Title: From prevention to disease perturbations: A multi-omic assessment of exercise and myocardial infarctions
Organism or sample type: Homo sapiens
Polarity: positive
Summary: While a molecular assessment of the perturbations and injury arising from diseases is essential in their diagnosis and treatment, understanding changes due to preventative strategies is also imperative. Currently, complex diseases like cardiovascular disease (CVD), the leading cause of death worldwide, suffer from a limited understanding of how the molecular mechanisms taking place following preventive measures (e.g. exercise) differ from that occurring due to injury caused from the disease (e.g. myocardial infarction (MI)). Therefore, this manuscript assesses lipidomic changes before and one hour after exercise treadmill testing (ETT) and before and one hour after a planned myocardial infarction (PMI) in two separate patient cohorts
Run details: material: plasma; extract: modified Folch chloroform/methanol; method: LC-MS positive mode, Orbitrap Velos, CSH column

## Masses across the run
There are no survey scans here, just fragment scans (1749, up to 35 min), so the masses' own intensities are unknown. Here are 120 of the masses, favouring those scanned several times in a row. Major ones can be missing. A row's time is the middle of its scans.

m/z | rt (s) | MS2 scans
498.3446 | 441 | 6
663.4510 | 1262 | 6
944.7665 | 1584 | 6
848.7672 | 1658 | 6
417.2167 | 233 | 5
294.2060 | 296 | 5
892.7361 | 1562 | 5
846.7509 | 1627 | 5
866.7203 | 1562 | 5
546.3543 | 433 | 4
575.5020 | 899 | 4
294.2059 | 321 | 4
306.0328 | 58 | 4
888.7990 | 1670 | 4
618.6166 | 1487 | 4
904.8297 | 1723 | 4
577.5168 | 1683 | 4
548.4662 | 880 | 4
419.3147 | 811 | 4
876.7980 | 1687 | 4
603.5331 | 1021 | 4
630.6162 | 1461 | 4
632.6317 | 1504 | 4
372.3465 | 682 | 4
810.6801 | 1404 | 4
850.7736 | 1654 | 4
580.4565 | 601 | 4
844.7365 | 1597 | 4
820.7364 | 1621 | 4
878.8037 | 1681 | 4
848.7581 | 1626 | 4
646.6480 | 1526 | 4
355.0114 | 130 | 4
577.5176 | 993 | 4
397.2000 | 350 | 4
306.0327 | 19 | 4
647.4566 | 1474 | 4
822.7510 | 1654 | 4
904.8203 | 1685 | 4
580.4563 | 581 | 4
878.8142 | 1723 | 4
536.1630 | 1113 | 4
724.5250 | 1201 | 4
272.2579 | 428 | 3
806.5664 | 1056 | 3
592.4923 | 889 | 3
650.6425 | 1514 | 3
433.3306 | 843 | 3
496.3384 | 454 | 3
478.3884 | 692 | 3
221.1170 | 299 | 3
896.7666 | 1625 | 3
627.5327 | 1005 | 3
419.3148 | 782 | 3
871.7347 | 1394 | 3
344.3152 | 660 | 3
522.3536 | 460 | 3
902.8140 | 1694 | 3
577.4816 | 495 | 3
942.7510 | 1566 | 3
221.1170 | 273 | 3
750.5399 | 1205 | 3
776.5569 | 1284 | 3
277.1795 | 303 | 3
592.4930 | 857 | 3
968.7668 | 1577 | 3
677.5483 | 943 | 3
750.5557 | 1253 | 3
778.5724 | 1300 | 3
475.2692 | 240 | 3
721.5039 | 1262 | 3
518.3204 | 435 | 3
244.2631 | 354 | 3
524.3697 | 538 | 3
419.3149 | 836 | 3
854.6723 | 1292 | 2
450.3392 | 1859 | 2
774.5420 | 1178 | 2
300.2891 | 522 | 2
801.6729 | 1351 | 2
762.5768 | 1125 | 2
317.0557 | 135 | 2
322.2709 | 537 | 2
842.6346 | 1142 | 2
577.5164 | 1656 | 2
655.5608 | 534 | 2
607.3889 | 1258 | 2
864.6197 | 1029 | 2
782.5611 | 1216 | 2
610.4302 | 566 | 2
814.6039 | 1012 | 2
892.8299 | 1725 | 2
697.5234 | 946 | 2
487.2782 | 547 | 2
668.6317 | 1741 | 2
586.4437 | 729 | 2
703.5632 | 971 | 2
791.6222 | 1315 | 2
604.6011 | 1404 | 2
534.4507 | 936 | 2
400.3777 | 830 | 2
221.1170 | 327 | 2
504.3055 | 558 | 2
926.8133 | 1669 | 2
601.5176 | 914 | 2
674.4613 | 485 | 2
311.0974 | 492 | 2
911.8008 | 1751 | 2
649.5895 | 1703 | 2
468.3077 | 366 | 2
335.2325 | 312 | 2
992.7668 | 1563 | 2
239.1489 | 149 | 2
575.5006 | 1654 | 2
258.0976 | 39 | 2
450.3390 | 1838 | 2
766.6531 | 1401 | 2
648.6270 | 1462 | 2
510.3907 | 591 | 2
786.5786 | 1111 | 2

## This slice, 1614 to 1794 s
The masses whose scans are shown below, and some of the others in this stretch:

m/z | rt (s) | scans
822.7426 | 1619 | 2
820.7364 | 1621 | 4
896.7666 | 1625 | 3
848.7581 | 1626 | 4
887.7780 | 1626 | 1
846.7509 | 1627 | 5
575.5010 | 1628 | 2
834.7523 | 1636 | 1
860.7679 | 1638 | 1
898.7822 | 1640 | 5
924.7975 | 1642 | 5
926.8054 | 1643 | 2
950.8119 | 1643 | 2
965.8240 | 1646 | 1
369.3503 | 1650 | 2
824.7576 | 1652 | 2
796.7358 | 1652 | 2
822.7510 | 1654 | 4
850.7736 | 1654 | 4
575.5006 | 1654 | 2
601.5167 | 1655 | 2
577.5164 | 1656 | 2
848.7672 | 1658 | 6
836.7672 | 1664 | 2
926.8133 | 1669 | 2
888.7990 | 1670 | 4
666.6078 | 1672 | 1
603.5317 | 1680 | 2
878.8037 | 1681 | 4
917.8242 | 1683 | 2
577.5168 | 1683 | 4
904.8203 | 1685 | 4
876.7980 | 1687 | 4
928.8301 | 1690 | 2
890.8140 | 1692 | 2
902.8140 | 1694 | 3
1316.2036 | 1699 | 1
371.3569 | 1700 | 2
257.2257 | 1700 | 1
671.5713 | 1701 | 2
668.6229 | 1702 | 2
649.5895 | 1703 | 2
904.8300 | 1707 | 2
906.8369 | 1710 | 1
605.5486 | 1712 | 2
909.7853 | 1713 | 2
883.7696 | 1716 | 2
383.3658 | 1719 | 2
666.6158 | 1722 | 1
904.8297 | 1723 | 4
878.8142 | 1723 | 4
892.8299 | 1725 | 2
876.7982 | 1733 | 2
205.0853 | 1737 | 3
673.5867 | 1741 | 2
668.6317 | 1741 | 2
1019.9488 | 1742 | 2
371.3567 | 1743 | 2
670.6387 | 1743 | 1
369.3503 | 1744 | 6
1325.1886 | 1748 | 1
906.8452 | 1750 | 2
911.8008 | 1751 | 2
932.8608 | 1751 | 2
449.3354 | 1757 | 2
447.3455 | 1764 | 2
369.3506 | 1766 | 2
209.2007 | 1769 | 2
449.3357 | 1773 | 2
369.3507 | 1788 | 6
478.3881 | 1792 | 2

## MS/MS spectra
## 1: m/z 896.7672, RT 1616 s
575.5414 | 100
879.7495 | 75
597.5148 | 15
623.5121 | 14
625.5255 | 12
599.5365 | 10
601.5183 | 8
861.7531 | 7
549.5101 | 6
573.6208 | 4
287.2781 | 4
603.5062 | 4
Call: The ion is C57H102NO6+. Class: Glycerolipids.
Annotated peaks: 575.5414 C41H69N+•; 601.5183 C39H69O4+; 623.5121 C37H69NO6+•

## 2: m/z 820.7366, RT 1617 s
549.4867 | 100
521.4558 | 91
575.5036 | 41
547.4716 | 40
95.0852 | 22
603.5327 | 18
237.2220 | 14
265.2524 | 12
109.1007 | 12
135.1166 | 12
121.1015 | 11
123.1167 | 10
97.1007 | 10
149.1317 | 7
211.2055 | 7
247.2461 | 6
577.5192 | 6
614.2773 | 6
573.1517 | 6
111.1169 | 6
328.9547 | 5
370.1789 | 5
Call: Lipid: TG 48:2 (C51H94O6, [M+NH4]+). Only the total of carbons and double bonds is known.
Annotated peaks: 95.0852 C7H11+; 97.1007 C7H13+; 109.1007 C8H13+; 111.1169 C8H15+; 121.1015 C9H13+; 123.1167 C9H15+; 135.1166 C10H15+; 149.1317 C11H17+; 211.2055 C14H27O+; 237.2220 C16H29O+; 265.2524 C18H33O+; 521.4558 C33H61O4+; 547.4716 C35H63O4+; 549.4867 C35H65O4+; 575.5036 C37H67O4+; 577.5192 C37H69O4+; 603.5327 C39H71O4+

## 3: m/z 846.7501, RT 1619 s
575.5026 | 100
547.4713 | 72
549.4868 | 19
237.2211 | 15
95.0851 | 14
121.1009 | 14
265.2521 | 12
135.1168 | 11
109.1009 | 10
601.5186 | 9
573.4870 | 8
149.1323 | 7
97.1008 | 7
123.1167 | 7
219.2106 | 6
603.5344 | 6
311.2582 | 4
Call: triacylglycerol; TG 50:3; C53H96O6; [M+NH4]+. Sum composition; the individual chains are not resolved.
Annotated peaks: 95.0851 C7H11+; 97.1008 C7H13+; 109.1009 C8H13+; 121.1009 C9H13+; 123.1167 C9H15+; 135.1168 C10H15+; 149.1323 C11H17+; 219.2106 C16H27+; 237.2211 C16H29O+; 265.2521 C18H33O+; 311.2582 C19H35O3+; 547.4713 C35H63O4+; 549.4868 C35H65O4+; 573.4870 C37H65O4+; 575.5026 C37H67O4+; 601.5186 C39H69O4+; 603.5344 C39H71O4+

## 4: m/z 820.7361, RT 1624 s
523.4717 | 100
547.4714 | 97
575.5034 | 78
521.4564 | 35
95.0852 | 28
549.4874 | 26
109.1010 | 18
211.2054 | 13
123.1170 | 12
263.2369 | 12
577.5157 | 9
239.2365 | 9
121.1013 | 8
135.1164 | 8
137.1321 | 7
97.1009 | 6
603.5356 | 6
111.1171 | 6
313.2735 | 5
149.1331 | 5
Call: [M+NH4]+ of TG 48:2, C51H94O6 (rule-based lipid annotation).
Annotated peaks: 95.0852 C7H11+; 97.1009 C7H13+; 109.1010 C8H13+; 111.1171 C8H15+; 121.1013 C9H13+; 123.1170 C9H15+; 135.1164 C10H15+; 137.1321 C10H17+; 149.1331 C11H17+; 211.2054 C14H27O+; 239.2365 C16H31O+; 263.2369 C18H31O+; 313.2735 C19H37O3+; 521.4564 C33H61O4+; 523.4717 C33H63O4+; 547.4714 C35H63O4+; 549.4874 C35H65O4+; 575.5034 C37H67O4+; 603.5356 C39H71O4+

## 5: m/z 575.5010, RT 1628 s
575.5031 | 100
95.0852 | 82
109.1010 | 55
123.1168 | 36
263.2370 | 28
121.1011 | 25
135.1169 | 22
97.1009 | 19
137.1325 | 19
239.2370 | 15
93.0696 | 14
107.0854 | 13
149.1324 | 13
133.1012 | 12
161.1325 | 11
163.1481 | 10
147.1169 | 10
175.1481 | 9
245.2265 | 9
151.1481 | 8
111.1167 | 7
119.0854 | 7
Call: The ion is C37H67O4+. Class: Glycerolipids.
Annotated peaks: 93.0696 C7H9+; 95.0852 C7H11+; 97.1009 C7H13+; 107.0854 C8H11+; 109.1010 C8H13+; 111.1167 C8H15+; 119.0854 C9H11+; 121.1011 C9H13+; 123.1168 C9H15+; 133.1012 C10H13+; 135.1169 C10H15+; 137.1325 C10H17+; 147.1169 C11H15+; 149.1324 C11H17+; 151.1481 C11H19+; 161.1325 C12H17+; 163.1481 C12H19+; 175.1481 C13H19+; 239.2370 C16H31O+; 245.2265 C18H29+; 263.2370 C18H31O+; 575.5031 C37H67O4+ (precursor)

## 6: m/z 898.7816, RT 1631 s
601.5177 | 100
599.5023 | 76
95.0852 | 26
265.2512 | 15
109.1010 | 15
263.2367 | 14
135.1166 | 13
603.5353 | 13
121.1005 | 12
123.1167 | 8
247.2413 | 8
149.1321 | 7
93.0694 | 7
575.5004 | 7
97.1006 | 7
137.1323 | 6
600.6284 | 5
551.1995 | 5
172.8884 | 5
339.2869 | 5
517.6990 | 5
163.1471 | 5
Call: Level 3: TG 54:5 | C57H100O6 | [M+NH4]+. Only the total of carbons and double bonds is known.
Annotated peaks: 93.0694 C7H9+; 95.0852 C7H11+; 97.1006 C7H13+; 109.1010 C8H13+; 121.1005 C9H13+; 123.1167 C9H15+; 135.1166 C10H15+; 137.1323 C10H17+; 149.1321 C11H17+; 163.1471 C12H19+; 247.2413 C18H31+; 263.2367 C18H31O+; 599.5023 C39H67O4+; 601.5177 C39H69O4+; 603.5353 C39H71O4+

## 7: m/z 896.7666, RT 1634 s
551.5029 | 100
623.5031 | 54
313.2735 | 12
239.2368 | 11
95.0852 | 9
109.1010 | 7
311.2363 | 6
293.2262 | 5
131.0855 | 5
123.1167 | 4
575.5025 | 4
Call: Lipid: TG 54:6 (C57H98O6, [M+NH4]+). Only the total of carbons and double bonds is known.
Annotated peaks: 95.0852 C7H11+; 109.1010 C8H13+; 123.1167 C9H15+; 131.0855 C10H11+; 239.2368 C16H31O+; 293.2262 C22H29+; 311.2363 C22H31O+; 313.2735 C19H37O3+; 551.5029 C35H67O4+; 575.5025 C37H67O4+; 623.5031 C41H67O4+

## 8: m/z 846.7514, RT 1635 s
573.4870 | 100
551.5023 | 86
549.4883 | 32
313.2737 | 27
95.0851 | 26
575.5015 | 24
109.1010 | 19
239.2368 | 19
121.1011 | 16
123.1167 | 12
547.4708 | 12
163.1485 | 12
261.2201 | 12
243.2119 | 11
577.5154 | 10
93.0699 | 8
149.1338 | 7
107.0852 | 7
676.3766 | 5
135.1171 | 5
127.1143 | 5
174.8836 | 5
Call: [M+NH4]+ of TG 50:3, C53H96O6 (rule-based lipid annotation). Only the total of carbons and double bonds is known.
Annotated peaks: 93.0699 C7H9+; 95.0851 C7H11+; 107.0852 C8H11+; 109.1010 C8H13+; 121.1011 C9H13+; 123.1167 C9H15+; 135.1171 C10H15+; 163.1485 C12H19+; 239.2368 C16H31O+; 261.2201 C18H29O+; 313.2737 C19H37O3+; 547.4708 C35H63O4+; 549.4883 C35H65O4+; 551.5023 C35H67O4+; 573.4870 C37H65O4+; 575.5015 C37H67O4+

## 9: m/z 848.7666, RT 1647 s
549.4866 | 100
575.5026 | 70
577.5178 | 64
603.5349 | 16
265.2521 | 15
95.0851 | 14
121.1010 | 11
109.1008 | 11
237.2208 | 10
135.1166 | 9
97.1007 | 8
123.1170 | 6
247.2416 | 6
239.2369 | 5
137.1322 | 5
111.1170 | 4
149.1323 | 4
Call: triacylglycerol; TG 50:2; C53H98O6; [M+NH4]+. Sum composition; the individual chains are not resolved.
Annotated peaks: 95.0851 C7H11+; 97.1007 C7H13+; 109.1008 C8H13+; 111.1170 C8H15+; 121.1010 C9H13+; 123.1170 C9H15+; 135.1166 C10H15+; 137.1322 C10H17+; 149.1323 C11H17+; 237.2208 C16H29O+; 239.2369 C16H31O+; 247.2416 C18H31+; 265.2521 C18H33O+; 549.4866 C35H65O4+; 575.5026 C37H67O4+; 577.5178 C37H69O4+; 603.5349 C39H71O4+

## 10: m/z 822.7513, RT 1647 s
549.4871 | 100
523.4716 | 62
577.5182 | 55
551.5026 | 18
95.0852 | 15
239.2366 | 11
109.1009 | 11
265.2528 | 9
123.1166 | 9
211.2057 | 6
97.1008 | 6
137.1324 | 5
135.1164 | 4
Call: Level 3: TG 48:1 | C51H96O6 | [M+NH4]+. Sum composition; the individual chains are not resolved.
Annotated peaks: 95.0852 C7H11+; 97.1008 C7H13+; 109.1009 C8H13+; 123.1166 C9H15+; 135.1164 C10H15+; 137.1324 C10H17+; 211.2057 C14H27O+; 239.2366 C16H31O+; 265.2528 C18H33O+; 523.4716 C33H63O4+; 549.4871 C35H65O4+; 551.5026 C35H67O4+; 577.5182 C37H69O4+

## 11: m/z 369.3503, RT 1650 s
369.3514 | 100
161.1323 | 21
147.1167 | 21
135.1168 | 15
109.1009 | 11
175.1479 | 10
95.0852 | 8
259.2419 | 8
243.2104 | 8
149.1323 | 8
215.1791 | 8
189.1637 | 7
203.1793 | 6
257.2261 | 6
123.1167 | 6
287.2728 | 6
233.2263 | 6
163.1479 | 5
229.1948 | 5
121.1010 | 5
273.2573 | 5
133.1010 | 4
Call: The ion is C27H45+. Class: Steroids and steroid derivatives.
Annotated peaks: 95.0852 C7H11+; 109.1009 C8H13+; 121.1010 C9H13+; 123.1167 C9H15+; 133.1010 C10H13+; 135.1168 C10H15+; 147.1167 C11H15+; 149.1323 C11H17+; 161.1323 C12H17+; 163.1479 C12H19+; 175.1479 C13H19+; 189.1637 C14H21+; 203.1793 C15H23+; 215.1791 C16H23+; 229.1948 C17H25+; 233.2263 C17H29+; 243.2104 C18H27+; 257.2261 C19H29+; 259.2419 C19H31+; 273.2573 C20H33+ (C7H12 lost); 287.2728 C21H35+ (C6H10 lost); 369.3514 C27H45+ (precursor)

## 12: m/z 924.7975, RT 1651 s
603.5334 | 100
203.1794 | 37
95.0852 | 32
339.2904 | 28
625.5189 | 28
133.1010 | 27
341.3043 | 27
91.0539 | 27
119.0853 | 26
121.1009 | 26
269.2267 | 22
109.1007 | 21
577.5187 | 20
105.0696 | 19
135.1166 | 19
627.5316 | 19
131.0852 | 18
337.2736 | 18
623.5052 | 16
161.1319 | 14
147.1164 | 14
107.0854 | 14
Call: triacylglycerol; TG 56:6; C59H102O6; [M+NH4]+. Sum composition; the individual chains are not resolved.
Annotated peaks: 91.0539 C7H7+; 95.0852 C7H11+; 105.0696 C8H9+; 107.0854 C8H11+; 109.1007 C8H13+; 119.0853 C9H11+; 121.1009 C9H13+; 131.0852 C10H11+; 133.1010 C10H13+; 135.1166 C10H15+; 147.1164 C11H15+; 161.1319 C12H17+; 203.1794 C15H23+; 269.2267 C20H29+; 337.2736 C21H37O3+; 341.3043 C21H41O3+; 577.5187 C37H69O4+; 603.5334 C39H71O4+; 625.5189 C41H69O4+

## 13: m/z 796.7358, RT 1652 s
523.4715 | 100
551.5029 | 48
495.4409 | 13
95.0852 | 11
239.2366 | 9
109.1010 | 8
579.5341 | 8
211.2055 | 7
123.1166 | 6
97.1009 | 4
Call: triacylglycerol; TG 46:0; C49H94O6; [M+NH4]+.
Annotated peaks: 95.0852 C7H11+; 97.1009 C7H13+; 109.1010 C8H13+; 123.1166 C9H15+; 211.2055 C14H27O+; 239.2366 C16H31O+; 495.4409 C31H59O4+; 523.4715 C33H63O4+; 551.5029 C35H67O4+; 579.5341 C37H71O4+

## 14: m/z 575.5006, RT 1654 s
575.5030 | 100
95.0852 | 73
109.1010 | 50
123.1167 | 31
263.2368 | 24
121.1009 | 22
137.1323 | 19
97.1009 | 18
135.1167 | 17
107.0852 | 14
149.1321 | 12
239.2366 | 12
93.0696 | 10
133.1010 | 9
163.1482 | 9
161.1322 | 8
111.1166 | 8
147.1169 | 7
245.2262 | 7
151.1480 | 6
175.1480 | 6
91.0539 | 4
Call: C37H67O4+; most likely C37H68O5 as [M+H-H2O]+. No structure assigned. Class: Glycerolipids.
Annotated peaks: 91.0539 C7H7+; 93.0696 C7H9+; 95.0852 C7H11+; 97.1009 C7H13+; 107.0852 C8H11+; 109.1010 C8H13+; 111.1166 C8H15+; 121.1009 C9H13+; 123.1167 C9H15+; 133.1010 C10H13+; 135.1167 C10H15+; 137.1323 C10H17+; 147.1169 C11H15+; 149.1321 C11H17+; 151.1480 C11H19+; 161.1322 C12H17+; 163.1482 C12H19+; 175.1480 C13H19+; 239.2366 C16H31O+; 245.2262 C18H29+; 263.2368 C18H31O+; 575.5030 C37H67O4+ (precursor)

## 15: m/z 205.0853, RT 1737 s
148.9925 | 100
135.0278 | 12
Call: The ion is C12H13O3+. This scan alone may not settle the call. Some main peaks are unassigned, so the spectrum may be mixed.

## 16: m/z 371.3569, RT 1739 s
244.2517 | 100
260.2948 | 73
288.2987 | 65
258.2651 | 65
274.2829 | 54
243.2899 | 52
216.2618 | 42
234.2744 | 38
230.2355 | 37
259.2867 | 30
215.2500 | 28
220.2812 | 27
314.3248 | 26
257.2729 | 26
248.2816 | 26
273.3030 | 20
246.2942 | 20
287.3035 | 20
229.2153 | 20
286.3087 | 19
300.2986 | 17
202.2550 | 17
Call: Tentative composition C27H45+. The selected precursor is its M+2 isotope peak.

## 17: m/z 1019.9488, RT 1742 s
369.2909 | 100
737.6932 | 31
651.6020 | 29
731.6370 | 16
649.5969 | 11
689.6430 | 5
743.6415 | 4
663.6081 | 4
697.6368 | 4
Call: Tentative composition C72H123O2+. This scan alone may not settle the call. Some main peaks are unassigned, so the spectrum may be mixed.

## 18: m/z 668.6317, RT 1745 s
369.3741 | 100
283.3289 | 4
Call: The ion is C45H82NO2+. This scan alone may not settle the call.

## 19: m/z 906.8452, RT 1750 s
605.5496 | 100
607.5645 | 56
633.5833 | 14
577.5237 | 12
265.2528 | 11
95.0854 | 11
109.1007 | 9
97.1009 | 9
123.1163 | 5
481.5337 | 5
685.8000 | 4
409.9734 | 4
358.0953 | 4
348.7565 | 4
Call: triacylglycerol; TG 54:1; C57H108O6; [M+NH4]+. Only the total of carbons and double bonds is known.
Annotated peaks: 95.0854 C7H11+; 97.1009 C7H13+; 109.1007 C8H13+; 123.1163 C9H15+; 265.2528 C18H33O+; 481.5337 C33H69O+; 605.5496 C39H73O4+; 607.5645 C39H75O4+; 633.5833 C41H77O4+

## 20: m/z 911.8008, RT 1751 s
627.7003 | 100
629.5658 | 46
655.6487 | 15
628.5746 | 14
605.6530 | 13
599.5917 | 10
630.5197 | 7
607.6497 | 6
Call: Appears at about the same time as scan 19, and together they fit one molecule, C57H108O6, as [M+NH4]+ there and [M+Na]+ here. The ion is then C57H108NaO6+.

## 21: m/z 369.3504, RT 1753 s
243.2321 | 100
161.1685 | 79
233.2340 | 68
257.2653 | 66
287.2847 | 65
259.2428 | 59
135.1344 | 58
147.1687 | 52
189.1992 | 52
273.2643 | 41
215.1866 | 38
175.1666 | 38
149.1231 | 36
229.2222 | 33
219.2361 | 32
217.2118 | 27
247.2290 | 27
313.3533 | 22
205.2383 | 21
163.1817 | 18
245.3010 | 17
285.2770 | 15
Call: Tentative composition C27H45+. This scan alone may not settle the call. Some main peaks are unassigned, so the spectrum may be mixed.

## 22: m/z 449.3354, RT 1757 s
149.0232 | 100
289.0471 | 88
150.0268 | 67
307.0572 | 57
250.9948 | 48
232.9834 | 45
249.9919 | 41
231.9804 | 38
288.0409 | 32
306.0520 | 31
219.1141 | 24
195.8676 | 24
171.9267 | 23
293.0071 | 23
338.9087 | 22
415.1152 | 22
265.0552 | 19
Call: Tentative composition C26H45N2O4+. This scan alone may not settle the call.

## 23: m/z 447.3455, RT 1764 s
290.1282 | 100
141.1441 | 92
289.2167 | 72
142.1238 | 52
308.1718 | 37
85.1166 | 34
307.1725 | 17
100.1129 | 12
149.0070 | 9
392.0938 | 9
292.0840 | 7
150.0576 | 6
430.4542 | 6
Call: Tentative composition C28H47O4+. Some main peaks are unassigned, so the spectrum may be mixed.

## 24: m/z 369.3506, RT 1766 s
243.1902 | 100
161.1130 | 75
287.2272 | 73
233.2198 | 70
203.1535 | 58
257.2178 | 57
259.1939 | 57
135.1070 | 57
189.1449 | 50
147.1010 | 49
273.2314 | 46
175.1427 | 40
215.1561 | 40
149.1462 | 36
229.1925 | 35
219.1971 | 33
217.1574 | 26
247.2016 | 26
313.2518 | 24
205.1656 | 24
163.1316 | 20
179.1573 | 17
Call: Tentative composition C27H45+. This scan alone may not settle the call. Some main peaks are unassigned, so the spectrum may be mixed.

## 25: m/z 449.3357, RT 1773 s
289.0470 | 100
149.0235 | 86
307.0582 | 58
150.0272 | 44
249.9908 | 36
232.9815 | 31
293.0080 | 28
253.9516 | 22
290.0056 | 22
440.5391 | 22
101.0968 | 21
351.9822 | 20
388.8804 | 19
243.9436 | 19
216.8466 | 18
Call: Tentative composition C26H45N2O4+. This scan alone may not settle the call.

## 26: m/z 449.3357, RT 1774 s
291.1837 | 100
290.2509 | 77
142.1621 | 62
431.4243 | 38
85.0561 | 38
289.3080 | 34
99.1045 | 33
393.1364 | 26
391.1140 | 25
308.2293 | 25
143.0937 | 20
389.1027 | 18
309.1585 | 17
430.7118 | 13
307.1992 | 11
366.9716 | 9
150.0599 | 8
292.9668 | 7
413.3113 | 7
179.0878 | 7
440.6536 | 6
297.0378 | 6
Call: Tentative composition C26H45N2O4+. Some main peaks are unassigned, so the spectrum may be mixed.

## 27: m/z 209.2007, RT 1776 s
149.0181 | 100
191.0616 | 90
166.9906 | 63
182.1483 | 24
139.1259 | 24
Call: The ion is C13H25N2+. This scan alone may not settle the call. Some main peaks are unassigned, so the spectrum may be mixed.

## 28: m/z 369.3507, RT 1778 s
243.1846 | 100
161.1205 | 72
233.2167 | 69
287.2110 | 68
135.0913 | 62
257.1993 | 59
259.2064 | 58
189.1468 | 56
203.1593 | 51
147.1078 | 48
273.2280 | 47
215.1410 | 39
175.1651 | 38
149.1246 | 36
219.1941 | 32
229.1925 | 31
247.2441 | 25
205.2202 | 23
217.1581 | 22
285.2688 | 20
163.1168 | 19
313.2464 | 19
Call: The ion is C27H45+. This scan alone may not settle the call. Some main peaks are unassigned, so the spectrum may be mixed.

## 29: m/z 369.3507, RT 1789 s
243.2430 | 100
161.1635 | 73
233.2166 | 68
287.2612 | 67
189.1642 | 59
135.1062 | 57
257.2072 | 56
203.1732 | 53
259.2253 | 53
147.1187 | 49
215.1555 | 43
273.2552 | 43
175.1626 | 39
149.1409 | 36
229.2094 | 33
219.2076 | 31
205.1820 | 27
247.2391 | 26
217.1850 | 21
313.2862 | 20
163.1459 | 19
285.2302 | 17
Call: Tentative composition C27H45+. This scan alone may not settle the call. Some main peaks are unassigned, so the spectrum may be mixed.

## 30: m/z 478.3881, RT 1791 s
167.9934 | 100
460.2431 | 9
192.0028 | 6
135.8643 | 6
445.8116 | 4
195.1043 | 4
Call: Tentative composition C29H52NO4+. This scan alone may not settle the call.

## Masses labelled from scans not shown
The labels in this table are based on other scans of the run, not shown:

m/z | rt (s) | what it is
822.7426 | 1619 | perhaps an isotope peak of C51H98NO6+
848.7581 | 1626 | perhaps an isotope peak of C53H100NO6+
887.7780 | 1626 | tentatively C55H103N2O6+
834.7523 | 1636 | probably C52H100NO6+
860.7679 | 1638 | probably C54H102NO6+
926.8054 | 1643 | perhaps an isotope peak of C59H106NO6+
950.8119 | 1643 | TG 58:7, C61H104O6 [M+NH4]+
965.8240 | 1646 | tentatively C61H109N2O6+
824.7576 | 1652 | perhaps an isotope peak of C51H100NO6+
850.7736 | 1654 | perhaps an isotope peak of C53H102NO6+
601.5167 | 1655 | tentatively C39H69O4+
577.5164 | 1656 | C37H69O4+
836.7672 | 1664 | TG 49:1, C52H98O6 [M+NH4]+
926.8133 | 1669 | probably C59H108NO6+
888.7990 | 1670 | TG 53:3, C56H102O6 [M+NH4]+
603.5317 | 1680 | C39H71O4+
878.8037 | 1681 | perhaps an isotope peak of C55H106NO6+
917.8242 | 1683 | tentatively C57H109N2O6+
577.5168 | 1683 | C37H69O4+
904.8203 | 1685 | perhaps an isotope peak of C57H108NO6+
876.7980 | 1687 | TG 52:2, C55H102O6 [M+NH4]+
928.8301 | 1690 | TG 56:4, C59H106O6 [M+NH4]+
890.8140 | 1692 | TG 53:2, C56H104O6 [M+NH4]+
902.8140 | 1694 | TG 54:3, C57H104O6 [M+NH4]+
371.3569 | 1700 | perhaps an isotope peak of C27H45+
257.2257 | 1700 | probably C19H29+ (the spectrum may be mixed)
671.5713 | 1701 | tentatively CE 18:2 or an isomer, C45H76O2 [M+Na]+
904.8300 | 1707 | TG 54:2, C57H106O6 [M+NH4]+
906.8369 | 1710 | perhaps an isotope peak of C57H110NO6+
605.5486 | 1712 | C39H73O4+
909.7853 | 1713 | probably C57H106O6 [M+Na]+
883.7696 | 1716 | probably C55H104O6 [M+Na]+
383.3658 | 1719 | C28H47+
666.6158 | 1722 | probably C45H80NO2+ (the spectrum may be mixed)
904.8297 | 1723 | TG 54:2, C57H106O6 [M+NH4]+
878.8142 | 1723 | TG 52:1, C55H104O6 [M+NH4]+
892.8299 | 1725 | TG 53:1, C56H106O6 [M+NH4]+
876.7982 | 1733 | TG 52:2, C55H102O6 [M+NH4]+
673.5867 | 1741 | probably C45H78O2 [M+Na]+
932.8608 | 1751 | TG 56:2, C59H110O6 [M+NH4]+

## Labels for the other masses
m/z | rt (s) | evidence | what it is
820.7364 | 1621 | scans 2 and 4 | TG 48:2, C51H94O6 [M+NH4]+
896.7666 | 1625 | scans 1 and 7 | TG 54:6, C57H98O6 [M+NH4]+
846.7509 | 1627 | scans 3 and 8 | TG 50:3, C53H96O6 [M+NH4]+
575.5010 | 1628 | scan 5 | C37H67O4+
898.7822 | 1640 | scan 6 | TG 54:5, C57H100O6 [M+NH4]+
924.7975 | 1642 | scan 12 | TG 56:6, C59H102O6 [M+NH4]+
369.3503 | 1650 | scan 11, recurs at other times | C27H45+ (perhaps background, or a peak's tail)
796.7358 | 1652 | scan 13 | TG 46:0, C49H94O6 [M+NH4]+
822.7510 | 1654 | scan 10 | TG 48:1, C51H96O6 [M+NH4]+
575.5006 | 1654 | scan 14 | probably C37H68O5 [M+H-H2O]+
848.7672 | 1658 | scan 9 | TG 50:2, C53H98O6 [M+NH4]+
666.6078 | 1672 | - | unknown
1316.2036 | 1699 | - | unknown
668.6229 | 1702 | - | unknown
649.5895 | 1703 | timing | probably [M+H]+ of the molecule that gives 671.5713 (tentatively CE 18:2 or an isomer)
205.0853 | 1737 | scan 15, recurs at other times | probably C12H13O3+ (the spectrum may be mixed) (perhaps background, or a peak's tail)
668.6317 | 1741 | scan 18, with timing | probably [M+NH4]+ of the molecule that gives 673.5867 (C45H78O2)
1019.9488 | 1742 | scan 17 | tentatively C72H123O2+ (the spectrum may be mixed)
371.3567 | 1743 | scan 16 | perhaps an isotope peak of C27H45+
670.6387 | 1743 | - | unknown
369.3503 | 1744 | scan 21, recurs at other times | tentatively C27H45+ (the spectrum may be mixed) (perhaps background, or a peak's tail)
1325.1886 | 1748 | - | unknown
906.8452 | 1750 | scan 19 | TG 54:1, C57H108O6 [M+NH4]+
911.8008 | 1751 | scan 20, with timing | probably [M+Na]+ of the molecule that gives 906.8452 (TG 54:1)
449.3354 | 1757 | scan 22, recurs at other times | tentatively C26H45N2O4+ (perhaps background, or a peak's tail)
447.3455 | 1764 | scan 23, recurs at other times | tentatively C28H47O4+ (the spectrum may be mixed) (perhaps background, or a peak's tail)
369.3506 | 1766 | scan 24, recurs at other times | tentatively C27H45+ (the spectrum may be mixed) (perhaps background, or a peak's tail)
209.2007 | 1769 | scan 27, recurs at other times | probably C13H25N2+ (the spectrum may be mixed) (perhaps background, or a peak's tail)
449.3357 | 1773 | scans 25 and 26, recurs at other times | tentatively C26H45N2O4+ (perhaps background, or a peak's tail)
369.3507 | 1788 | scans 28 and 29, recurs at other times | probably C27H45+ (the spectrum may be mixed) (perhaps background, or a peak's tail)
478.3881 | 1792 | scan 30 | tentatively C29H52NO4+

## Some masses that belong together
- At 1701 s, 2 masses probably come from one molecule, tentatively CE 18:2 or an isomer (C45H76O2): 671.5713 [M+Na]+ and 649.5895 [M+H]+.
- At 1741 s, 2 masses probably come from one molecule, C45H78O2: 673.5867 [M+Na]+ and 668.6317 [M+NH4]+.
- At 1750 s, 2 masses probably come from one molecule, TG 54:1 (C57H108O6): 906.8452 [M+NH4]+ and 911.8008 [M+Na]+.